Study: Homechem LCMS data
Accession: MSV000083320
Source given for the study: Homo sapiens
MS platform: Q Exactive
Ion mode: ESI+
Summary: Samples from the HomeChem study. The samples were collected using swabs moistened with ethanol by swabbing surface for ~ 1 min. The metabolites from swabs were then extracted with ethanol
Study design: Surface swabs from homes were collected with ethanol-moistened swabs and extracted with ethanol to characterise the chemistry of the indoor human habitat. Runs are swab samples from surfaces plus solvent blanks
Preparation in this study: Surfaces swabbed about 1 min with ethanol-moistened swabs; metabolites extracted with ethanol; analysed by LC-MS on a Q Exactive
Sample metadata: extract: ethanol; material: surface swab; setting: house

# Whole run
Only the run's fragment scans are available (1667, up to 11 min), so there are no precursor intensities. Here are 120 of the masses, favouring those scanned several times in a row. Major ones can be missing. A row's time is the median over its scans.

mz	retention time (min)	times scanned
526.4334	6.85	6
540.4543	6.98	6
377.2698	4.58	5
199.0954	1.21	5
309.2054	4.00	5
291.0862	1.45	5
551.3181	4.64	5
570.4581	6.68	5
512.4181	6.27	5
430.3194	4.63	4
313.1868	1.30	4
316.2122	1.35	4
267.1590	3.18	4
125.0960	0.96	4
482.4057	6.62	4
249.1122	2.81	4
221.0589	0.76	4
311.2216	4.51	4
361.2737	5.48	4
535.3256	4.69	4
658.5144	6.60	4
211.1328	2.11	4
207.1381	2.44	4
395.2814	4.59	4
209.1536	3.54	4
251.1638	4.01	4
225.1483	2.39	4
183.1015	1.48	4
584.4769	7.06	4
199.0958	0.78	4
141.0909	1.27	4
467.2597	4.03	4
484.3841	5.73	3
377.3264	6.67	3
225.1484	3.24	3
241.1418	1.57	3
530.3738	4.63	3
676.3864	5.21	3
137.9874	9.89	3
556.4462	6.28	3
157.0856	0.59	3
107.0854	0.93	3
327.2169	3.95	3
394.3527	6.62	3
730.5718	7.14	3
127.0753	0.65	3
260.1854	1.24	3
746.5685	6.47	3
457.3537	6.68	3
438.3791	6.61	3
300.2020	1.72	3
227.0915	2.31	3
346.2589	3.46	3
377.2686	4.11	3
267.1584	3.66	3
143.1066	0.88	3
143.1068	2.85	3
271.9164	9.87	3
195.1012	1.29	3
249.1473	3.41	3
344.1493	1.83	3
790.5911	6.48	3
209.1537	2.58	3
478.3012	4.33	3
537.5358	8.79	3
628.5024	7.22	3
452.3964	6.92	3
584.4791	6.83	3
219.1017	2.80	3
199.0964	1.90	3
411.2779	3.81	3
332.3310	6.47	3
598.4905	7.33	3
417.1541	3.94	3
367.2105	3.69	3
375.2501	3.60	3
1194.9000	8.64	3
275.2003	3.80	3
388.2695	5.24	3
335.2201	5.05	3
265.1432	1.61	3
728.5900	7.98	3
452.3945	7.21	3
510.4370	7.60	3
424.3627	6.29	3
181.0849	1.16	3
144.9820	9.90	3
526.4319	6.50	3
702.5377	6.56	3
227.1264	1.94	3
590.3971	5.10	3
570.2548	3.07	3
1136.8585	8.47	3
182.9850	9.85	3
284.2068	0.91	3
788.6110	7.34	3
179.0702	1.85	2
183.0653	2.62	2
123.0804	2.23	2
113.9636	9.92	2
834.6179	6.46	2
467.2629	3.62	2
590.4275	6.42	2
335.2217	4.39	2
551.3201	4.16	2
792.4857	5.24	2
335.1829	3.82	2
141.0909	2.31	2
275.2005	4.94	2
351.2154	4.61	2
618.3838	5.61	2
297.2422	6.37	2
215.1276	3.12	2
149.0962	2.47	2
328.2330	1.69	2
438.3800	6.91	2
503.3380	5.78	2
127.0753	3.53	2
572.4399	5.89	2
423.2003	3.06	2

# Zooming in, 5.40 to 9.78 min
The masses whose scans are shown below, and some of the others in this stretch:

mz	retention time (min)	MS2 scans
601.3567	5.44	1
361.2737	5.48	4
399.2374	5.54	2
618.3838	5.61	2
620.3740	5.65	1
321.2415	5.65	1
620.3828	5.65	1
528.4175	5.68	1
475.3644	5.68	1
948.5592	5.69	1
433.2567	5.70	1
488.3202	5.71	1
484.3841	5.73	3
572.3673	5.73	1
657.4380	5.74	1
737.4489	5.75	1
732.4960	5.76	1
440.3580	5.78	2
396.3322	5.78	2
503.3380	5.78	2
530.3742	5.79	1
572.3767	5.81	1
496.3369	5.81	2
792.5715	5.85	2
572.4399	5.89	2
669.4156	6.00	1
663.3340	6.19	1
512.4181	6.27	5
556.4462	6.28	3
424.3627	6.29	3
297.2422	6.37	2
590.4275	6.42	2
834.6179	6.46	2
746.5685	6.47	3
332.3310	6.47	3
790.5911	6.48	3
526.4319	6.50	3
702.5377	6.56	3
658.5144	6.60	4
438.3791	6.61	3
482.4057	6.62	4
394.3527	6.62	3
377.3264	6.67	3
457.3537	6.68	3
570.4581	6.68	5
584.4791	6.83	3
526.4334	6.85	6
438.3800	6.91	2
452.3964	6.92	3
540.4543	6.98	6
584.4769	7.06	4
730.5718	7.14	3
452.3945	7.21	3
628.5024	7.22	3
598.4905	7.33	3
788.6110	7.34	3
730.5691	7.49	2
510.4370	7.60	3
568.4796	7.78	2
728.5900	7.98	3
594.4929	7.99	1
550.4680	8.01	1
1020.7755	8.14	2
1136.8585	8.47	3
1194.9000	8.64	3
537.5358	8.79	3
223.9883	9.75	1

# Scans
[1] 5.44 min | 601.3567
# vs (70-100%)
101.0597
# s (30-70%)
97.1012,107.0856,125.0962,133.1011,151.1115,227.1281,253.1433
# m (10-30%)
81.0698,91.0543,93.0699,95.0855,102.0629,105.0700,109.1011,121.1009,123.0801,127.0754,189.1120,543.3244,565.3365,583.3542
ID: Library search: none. Tentative formulas, best first: C31H53O11+, score 0.40. Neutral losses: 2 H2O to 565.3365. Fragments with one fitting formula: 133.1011 C10H13+, 127.0754 C7H11O2+, 125.0962 C8H13O+, 121.1009 C9H13+, 109.1011 C8H13+, 107.0856 C8H11+, 105.0700 C8H9+, 101.0597 C5H9O2+, 97.1012 C7H13+, 95.0855 C7H11+, 93.0699 C7H9+, 91.0543 C7H7+, 81.0698 C6H9+.

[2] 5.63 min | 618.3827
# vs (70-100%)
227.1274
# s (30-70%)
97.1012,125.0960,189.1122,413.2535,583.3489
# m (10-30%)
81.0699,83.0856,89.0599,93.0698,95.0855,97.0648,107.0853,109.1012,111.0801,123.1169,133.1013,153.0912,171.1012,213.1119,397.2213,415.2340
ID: Tentative composition C31H56NO11+.
Annotated peaks: 583.3489: C31H51O10+; 415.2340: C21H35O8+; 413.2535: C22H37O7+; 397.2213: C21H33O7+; 227.1274: C12H19O4+; 213.1119: C11H17O4+; 189.1122: C9H17O4+; 171.1012: C9H15O3+; 153.0912: C9H13O2+; 133.1013: C10H13+; 125.0960: C8H13O+; 123.1169: C9H15+; 111.0801: C7H11O+; 109.1012: C8H13+; 107.0853: C8H11+; 97.1012: C7H13+; 97.0648: C6H9O+; 95.0855: C7H11+; 93.0698: C7H9+; 89.0599: C4H9O2+; 83.0856: C6H11+; 81.0699: C6H9+

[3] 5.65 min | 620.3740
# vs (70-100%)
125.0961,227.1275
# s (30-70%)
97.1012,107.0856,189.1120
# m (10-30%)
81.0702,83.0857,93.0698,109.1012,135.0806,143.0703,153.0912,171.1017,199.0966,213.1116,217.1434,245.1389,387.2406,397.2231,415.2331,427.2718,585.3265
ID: Tentative composition C28H59O12S+. What was isolated is the M+1 isotope of that ion. Estimated probability 0.55.

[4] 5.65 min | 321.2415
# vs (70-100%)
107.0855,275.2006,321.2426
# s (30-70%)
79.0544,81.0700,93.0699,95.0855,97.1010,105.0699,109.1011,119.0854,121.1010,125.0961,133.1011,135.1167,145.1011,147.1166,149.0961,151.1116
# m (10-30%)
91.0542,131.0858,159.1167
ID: A weak lead: FA 18:4;O ethyl ester, C20H32O3, [M+H]+. Estimated probability 0.68.
Annotated peaks: 321.2426: precursor; 275.2006: C18H27O2+; 159.1167: C12H15+; 151.1116: C10H15O+; 149.0961: C10H13O+; 147.1166: C11H15+; 145.1011: C11H13+; 135.1167: C10H15+; 133.1011: C10H13+; 131.0858: C10H11+; 125.0961: C8H13O+; 121.1010: C9H13+; 119.0854: C9H11+; 109.1011: C8H13+; 107.0855: C8H11+; 105.0699: C8H9+; 97.1010: C7H13+; 95.0855: C7H11+; 93.0699: C7H9+; 91.0542: C7H7+; 81.0700: C6H9+; 79.0544: C6H7+

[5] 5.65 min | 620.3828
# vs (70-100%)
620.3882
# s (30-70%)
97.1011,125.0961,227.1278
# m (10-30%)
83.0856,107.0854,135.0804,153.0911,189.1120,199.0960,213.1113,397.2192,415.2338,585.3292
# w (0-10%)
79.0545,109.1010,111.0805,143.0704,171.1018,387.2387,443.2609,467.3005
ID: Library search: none. Formula: undetermined. Fragments with one fitting formula: 171.1018 C9H15O3+, 143.0704 C7H11O3+, 135.0804 C9H11O+, 125.0961 C8H13O+, 111.0805 C7H11O+, 109.1010 C8H13+, 107.0854 C8H11+, 97.1011 C7H13+, 83.0856 C6H11+, 79.0545 C6H7+.

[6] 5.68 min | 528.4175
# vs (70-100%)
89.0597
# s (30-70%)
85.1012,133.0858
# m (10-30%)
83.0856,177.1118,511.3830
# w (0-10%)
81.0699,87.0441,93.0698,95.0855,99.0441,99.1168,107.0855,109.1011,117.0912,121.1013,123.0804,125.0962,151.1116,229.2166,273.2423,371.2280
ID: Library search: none. Formula: undetermined. Fragments with one fitting formula: 133.0858 C6H13O3+, 125.0962 C8H13O+, 117.0912 C6H13O2+, 109.1011 C8H13+, 107.0855 C8H11+, 99.1168 C7H15+, 99.0441 C5H7O2+, 95.0855 C7H11+, 93.0698 C7H9+, 89.0597 C4H9O2+, 87.0441 C4H7O2+, 85.1012 C6H13+, 83.0856 C6H11+, 81.0699 C6H9+. Possible markers: 133.0858 (polyethylene glycol unit), 89.0597 (polyethylene glycol unit).

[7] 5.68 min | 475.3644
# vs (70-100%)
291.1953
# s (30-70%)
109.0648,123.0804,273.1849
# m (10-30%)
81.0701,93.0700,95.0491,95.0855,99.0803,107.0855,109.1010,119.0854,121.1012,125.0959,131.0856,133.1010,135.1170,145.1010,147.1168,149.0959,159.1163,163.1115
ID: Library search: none. Tentative formulas, best first: C27H47N4O3+, score 0.29. Fragments with one fitting formula: 159.1163 C12H15+, 147.1168 C11H15+, 145.1010 C11H13+, 135.1170 C10H15+, 133.1010 C10H13+, 131.0856 C10H11+, 123.0804 C8H11O+, 121.1012 C9H13+, 119.0854 C9H11+, 109.1010 C8H13+, 109.0648 C7H9O+, 107.0855 C8H11+, 95.0855 C7H11+, 95.0491 C6H7O+, 93.0700 C7H9+, 81.0701 C6H9+.

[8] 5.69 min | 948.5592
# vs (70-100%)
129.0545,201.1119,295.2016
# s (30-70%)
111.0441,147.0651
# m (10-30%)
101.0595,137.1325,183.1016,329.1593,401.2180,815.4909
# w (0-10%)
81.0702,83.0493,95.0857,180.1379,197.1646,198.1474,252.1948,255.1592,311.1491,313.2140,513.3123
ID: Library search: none. Formula: undetermined. Fragments with one fitting formula: 137.1325 C10H17+, 111.0441 C6H7O2+, 95.0857 C7H11+, 83.0493 C5H7O+, 81.0702 C6H9+.

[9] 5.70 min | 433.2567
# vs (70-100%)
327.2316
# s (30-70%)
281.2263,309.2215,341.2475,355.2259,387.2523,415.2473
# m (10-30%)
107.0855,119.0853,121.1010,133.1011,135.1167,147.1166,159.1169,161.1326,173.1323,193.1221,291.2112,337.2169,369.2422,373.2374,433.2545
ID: Likely formula C25H36O6 ([M+H]+, ion C25H37O6+). Estimated probability 0.80.
Annotated peaks: 433.2545: precursor; 415.2473: C25H35O5+; 387.2523: C24H35O4+; 373.2374: C23H33O4+; 369.2422: C24H33O3+; 355.2259: C23H31O3+; 341.2475: C23H33O2+; 337.2169: C23H29O2+; 327.2316: C22H31O2+; 309.2215: C22H29O+; 291.2112: C22H27+; 281.2263: C21H29+; 193.1221: C12H17O2+; 173.1323: C13H17+; 161.1326: C12H17+; 159.1169: C12H15+; 147.1166: C11H15+; 135.1167: C10H15+; 133.1011: C10H13+; 121.1010: C9H13+; 119.0853: C9H11+; 107.0855: C8H11+

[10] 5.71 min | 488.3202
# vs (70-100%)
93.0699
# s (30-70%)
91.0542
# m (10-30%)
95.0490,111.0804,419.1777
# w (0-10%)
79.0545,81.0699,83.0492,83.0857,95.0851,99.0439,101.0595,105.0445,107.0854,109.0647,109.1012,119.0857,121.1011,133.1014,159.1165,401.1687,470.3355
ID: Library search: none. Tentative formulas, best first: C25H46NO8+, score 0.20. Fragments with one fitting formula: 111.0804 C7H11O+, 107.0854 C8H11+, 93.0699 C7H9+, 91.0542 C7H7+, 81.0699 C6H9+. Possible markers: 91.0542 (benzyl or tropylium).

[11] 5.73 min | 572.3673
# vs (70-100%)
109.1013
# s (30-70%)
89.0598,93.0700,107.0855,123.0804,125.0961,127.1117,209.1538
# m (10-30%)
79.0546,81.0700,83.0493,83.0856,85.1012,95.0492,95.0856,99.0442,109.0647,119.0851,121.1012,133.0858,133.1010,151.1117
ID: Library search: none. Tentative formulas, best first: C28H56NNaO7P+, score 0.14. Fragments with one fitting formula: 151.1117 C10H15O+, 133.1010 C10H13+, 127.1117 C8H15O+, 125.0961 C8H13O+, 123.0804 C8H11O+, 121.1012 C9H13+, 119.0851 C9H11+, 109.1013 C8H13+, 109.0647 C7H9O+, 107.0855 C8H11+, 99.0442 C5H7O2+, 95.0856 C7H11+, 95.0492 C6H7O+, 93.0700 C7H9+, 89.0598 C4H9O2+, 85.1012 C6H13+, 83.0856 C6H11+, 83.0493 C5H7O+, 81.0700 C6H9+, 79.0546 C6H7+. Possible markers: 89.0598 (polyethylene glycol unit).

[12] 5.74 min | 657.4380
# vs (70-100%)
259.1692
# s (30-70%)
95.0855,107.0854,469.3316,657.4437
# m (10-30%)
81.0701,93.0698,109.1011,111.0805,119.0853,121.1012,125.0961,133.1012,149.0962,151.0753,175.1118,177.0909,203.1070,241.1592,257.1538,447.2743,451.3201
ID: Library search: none. Tentative formulas, best first: C39H61O8+, score 0.22. Fragments with one fitting formula: 149.0962 C10H13O+, 133.1012 C10H13+, 125.0961 C8H13O+, 121.1012 C9H13+, 119.0853 C9H11+, 111.0805 C7H11O+, 109.1011 C8H13+, 107.0854 C8H11+, 95.0855 C7H11+, 93.0698 C7H9+, 81.0701 C6H9+.

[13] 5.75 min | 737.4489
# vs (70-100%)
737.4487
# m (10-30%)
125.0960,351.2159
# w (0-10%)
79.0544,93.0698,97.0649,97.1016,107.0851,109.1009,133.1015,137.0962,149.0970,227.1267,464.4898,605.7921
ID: Tentative composition C40H65O12+. Estimated probability 0.76.
Annotated peaks: 737.4487: precursor; 351.2159: C20H31O5+; 227.1267: C12H19O4+; 149.0970: C10H13O+; 137.0962: C9H13O+; 133.1015: C10H13+; 125.0960: C8H13O+; 109.1009: C8H13+; 107.0851: C8H11+; 97.1016: C7H13+; 97.0649: C6H9O+; 93.0698: C7H9+; 79.0544: C6H7+

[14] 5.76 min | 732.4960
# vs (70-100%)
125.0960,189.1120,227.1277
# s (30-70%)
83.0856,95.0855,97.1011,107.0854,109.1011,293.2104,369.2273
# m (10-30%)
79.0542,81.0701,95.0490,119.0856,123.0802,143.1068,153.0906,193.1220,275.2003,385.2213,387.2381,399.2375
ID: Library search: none. Tentative formulas, best first: C42H71NO7P+, score 0.50. If right, neutral C42H70NO7P, [M+H]+. Assuming C42H71NO7P+: fragment formulas: 293.2104 C18H29O3+, 275.2003 C18H27O2+, 227.1277 C12H19O4+, 193.1220 C12H17O2+, 189.1120 C9H17O4+, 153.0906 C9H13O2+, 143.1068 C8H15O2+, 125.0960 C8H13O+, 123.0802 C8H11O+, 119.0856 C9H11+, 109.1011 C8H13+, 107.0854 C8H11+, 97.1011 C7H13+, 95.0855 C7H11+, 95.0490 C6H7O+, 83.0856 C6H11+, 81.0701 C6H9+, 79.0542 C6H7+.

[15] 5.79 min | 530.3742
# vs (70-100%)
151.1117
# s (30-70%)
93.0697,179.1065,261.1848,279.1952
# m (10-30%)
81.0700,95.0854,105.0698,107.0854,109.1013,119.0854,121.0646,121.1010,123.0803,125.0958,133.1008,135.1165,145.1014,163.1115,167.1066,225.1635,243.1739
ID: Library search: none. Formula: undetermined. Fragments with one fitting formula: 151.1117 C10H15O+, 145.1014 C11H13+, 135.1165 C10H15+, 133.1008 C10H13+, 121.1010 C9H13+, 119.0854 C9H11+, 109.1013 C8H13+, 107.0854 C8H11+, 105.0698 C8H9+, 95.0854 C7H11+, 93.0697 C7H9+, 81.0700 C6H9+.

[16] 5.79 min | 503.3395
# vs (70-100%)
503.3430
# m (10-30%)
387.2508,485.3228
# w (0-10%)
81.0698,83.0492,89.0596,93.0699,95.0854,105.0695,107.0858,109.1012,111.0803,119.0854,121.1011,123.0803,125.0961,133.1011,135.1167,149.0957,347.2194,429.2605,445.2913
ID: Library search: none. Formula: undetermined. Fragments with one fitting formula: 135.1167 C10H15+, 133.1011 C10H13+, 125.0961 C8H13O+, 121.1011 C9H13+, 119.0854 C9H11+, 109.1012 C8H13+, 107.0858 C8H11+, 105.0695 C8H9+, 95.0854 C7H11+, 93.0699 C7H9+, 89.0596 C4H9O2+, 83.0492 C5H7O+, 81.0698 C6H9+.

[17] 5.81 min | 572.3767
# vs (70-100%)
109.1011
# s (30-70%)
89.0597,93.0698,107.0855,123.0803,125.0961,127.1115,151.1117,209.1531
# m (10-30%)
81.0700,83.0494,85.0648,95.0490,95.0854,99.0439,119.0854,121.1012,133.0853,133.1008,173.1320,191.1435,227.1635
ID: Likely formula C30H50O9 ([M+NH4]+, ion C30H54NO9+). A better scan would help confirm this. Estimated probability 0.72.
Annotated peaks: 227.1635: C13H23O3+; 209.1531: C13H21O2+; 191.1435: C13H19O+; 173.1320: C13H17+; 151.1117: C10H15O+; 133.1008: C10H13+; 133.0853: C6H13O3+; 127.1115: C8H15O+; 125.0961: C8H13O+; 123.0803: C8H11O+; 121.1012: C9H13+; 119.0854: C9H11+; 109.1011: C8H13+; 107.0855: C8H11+; 99.0439: C5H7O2+; 95.0854: C7H11+; 95.0490: C6H7O+; 93.0698: C7H9+; 89.0597: C4H9O2+; 85.0648: C5H9O+; 83.0494: C5H7O+; 81.0700: C6H9+

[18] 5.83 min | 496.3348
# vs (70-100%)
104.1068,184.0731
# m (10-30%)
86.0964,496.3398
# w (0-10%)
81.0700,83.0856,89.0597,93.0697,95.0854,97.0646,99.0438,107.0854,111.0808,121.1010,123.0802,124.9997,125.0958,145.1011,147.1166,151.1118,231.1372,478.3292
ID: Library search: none. Formula: undetermined. Fragments with one fitting formula: 104.1068 C5H14NO+, 93.0697 C7H9+, 86.0964 C5H12N+. Possible markers: 104.1068 (choline).

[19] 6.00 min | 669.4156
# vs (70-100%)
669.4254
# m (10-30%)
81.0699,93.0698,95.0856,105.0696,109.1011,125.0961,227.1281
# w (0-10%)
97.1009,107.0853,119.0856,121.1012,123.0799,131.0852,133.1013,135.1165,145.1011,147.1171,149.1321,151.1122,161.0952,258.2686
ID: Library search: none. Tentative formulas, best first: C43H57O6+, score 0.33. Fragments with one fitting formula: 151.1122 C10H15O+, 149.1321 C11H17+, 147.1171 C11H15+, 145.1011 C11H13+, 135.1165 C10H15+, 133.1013 C10H13+, 131.0852 C10H11+, 125.0961 C8H13O+, 121.1012 C9H13+, 119.0856 C9H11+, 109.1011 C8H13+, 107.0853 C8H11+, 105.0696 C8H9+, 97.1009 C7H13+, 95.0856 C7H11+, 93.0698 C7H9+, 81.0699 C6H9+.

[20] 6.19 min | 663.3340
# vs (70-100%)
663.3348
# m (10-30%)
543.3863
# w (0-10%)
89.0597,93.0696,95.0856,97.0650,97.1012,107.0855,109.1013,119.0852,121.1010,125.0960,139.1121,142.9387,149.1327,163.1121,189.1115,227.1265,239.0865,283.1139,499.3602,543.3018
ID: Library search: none. Formula: undetermined. Fragments with one fitting formula: 125.0960 C8H13O+, 121.1010 C9H13+, 107.0855 C8H11+, 97.1012 C7H13+, 89.0597 C4H9O2+.

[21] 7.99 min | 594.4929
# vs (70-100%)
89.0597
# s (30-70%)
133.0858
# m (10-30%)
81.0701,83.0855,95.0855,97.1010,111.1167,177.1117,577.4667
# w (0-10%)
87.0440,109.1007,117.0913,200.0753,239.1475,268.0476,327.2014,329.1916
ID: [M+NH4]+ of C32H64O8; a weak lead is CCCCCCCCC=CCCCCCCCCOCCOCCOCCOCCOCCOCCOCCO or something close to it. Estimated probability 0.56.
Annotated peaks: 577.4667: C32H65O8+; 327.2014: C14H31O8+; 239.1475: C10H23O6+; 111.1167: C8H15+; 109.1007: C8H13+; 97.1010: C7H13+; 95.0855: C7H11+; 83.0855: C6H11+; 81.0701: C6H9+

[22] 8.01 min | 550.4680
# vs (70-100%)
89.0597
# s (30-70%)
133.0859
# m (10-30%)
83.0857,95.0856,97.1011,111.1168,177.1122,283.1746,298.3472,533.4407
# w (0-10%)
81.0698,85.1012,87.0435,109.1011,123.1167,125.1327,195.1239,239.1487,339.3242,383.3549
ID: [M+NH4]+ of C30H60O7; a weak lead is CCCCCCCCC=CCCCCCCCCOCCOCCOCCOCCOCCOCCO or something close to it. Estimated probability 0.57.
Annotated peaks: 533.4407: C30H61O7+; 298.3472: C20H44N+; 283.1746: C12H27O7+; 111.1168: C8H15+; 109.1011: C8H13+; 97.1011: C7H13+; 95.0856: C7H11+; 85.1012: C6H13+; 83.0857: C6H11+; 81.0698: C6H9+

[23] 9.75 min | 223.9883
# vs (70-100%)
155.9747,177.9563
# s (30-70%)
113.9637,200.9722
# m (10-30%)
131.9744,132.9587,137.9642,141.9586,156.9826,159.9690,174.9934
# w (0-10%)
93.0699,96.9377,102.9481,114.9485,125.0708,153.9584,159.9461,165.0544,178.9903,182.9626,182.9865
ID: Likely inorganic or metal-containing ion. Estimated probability 0.80.

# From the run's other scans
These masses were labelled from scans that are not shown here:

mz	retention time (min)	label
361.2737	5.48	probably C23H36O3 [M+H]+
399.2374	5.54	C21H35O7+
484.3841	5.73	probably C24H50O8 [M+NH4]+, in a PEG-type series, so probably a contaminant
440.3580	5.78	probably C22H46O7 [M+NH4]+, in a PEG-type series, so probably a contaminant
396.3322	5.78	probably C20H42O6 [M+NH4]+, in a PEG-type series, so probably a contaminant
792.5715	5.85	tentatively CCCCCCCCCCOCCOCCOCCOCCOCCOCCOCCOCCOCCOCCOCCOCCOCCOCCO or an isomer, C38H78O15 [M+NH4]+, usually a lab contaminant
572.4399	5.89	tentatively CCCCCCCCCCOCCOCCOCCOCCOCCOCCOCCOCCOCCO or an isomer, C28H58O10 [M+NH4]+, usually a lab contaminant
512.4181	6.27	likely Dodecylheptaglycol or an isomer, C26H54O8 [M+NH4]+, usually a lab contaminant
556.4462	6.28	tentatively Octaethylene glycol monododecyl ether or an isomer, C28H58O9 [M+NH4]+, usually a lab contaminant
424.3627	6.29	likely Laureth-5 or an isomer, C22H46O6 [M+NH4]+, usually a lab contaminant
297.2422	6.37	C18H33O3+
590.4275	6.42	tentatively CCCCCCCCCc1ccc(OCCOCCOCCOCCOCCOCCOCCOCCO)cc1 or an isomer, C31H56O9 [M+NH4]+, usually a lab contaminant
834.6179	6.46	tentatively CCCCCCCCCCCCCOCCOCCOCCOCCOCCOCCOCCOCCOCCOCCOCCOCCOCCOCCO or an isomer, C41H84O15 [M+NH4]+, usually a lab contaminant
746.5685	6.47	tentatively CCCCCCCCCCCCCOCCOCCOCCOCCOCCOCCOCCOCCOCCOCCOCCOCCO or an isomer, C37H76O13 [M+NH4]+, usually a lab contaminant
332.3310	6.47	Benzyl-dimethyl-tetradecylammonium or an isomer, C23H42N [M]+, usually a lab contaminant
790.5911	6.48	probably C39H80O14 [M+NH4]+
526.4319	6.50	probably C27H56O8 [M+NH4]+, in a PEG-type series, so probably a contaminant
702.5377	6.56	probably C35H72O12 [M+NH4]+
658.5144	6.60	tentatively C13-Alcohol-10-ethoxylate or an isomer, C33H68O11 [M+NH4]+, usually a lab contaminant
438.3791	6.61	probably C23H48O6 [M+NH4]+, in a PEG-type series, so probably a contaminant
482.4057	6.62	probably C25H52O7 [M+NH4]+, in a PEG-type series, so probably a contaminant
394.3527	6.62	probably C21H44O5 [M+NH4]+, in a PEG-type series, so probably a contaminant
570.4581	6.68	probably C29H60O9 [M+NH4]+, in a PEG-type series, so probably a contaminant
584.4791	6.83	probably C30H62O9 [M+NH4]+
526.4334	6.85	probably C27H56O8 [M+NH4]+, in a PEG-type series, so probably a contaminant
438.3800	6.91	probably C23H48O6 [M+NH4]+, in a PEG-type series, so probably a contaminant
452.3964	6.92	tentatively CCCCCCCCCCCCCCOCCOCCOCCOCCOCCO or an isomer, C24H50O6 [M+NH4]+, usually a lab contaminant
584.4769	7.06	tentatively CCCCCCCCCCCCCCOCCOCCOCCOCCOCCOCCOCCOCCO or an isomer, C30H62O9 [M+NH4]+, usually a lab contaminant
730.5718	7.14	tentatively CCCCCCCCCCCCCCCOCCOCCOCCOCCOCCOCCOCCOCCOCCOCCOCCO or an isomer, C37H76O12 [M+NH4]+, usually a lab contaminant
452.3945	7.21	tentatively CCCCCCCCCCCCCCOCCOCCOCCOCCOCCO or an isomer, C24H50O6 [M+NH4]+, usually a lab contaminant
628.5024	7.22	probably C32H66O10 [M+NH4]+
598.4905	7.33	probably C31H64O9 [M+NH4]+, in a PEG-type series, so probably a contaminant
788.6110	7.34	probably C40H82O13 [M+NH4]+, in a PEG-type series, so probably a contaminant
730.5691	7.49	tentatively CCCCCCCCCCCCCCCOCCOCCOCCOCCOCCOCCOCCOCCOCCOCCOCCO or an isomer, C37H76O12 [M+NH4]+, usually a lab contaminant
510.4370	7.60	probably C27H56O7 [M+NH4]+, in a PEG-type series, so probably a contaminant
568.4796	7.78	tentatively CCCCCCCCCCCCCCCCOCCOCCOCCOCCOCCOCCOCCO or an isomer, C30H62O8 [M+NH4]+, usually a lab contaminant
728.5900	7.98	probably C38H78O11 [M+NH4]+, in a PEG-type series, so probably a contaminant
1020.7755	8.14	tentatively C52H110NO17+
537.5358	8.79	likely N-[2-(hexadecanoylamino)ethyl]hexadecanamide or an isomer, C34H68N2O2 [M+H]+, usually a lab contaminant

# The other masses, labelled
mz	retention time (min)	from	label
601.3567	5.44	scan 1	unlabelled
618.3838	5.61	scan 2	tentatively C31H56NO11+
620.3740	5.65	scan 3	perhaps an isotope peak of C28H59O12S+
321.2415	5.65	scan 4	tentatively FA 18:4;O ethyl ester, C20H32O3 [M+H]+
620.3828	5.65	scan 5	unlabelled
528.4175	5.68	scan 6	unlabelled
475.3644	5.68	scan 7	unlabelled
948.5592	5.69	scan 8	unlabelled
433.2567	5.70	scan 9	probably C25H36O6 [M+H]+
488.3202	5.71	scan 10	unlabelled
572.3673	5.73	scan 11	unlabelled
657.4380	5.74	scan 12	unlabelled
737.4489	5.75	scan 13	tentatively C40H65O12+
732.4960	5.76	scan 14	unlabelled
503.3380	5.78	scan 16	unlabelled
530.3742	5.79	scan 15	unlabelled
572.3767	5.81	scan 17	probably C30H50O9 [M+NH4]+
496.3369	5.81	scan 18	unlabelled
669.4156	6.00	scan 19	unlabelled
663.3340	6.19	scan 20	unlabelled
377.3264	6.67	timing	probably [M+H]+ of the molecule that gives 394.3527 (C21H44O5), in a PEG-type series, so probably a contaminant
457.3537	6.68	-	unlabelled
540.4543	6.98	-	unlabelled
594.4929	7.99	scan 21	tentatively CCCCCCCCC=CCCCCCCCCOCCOCCOCCOCCOCCOCCOCCO or an isomer, C32H64O8 [M+NH4]+, usually a lab contaminant
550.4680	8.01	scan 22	tentatively CCCCCCCCC=CCCCCCCCCOCCOCCOCCOCCOCCOCCO or an isomer, C30H60O7 [M+NH4]+, usually a lab contaminant
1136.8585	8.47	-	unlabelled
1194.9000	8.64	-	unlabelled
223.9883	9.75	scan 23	probably an inorganic or metal-containing ion

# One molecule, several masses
- At 6.62 min, 2 masses probably come from one molecule, C21H44O5, in a PEG-type series, so probably a contaminant: 394.3527 [M+NH4]+ and 377.3264 [M+H]+.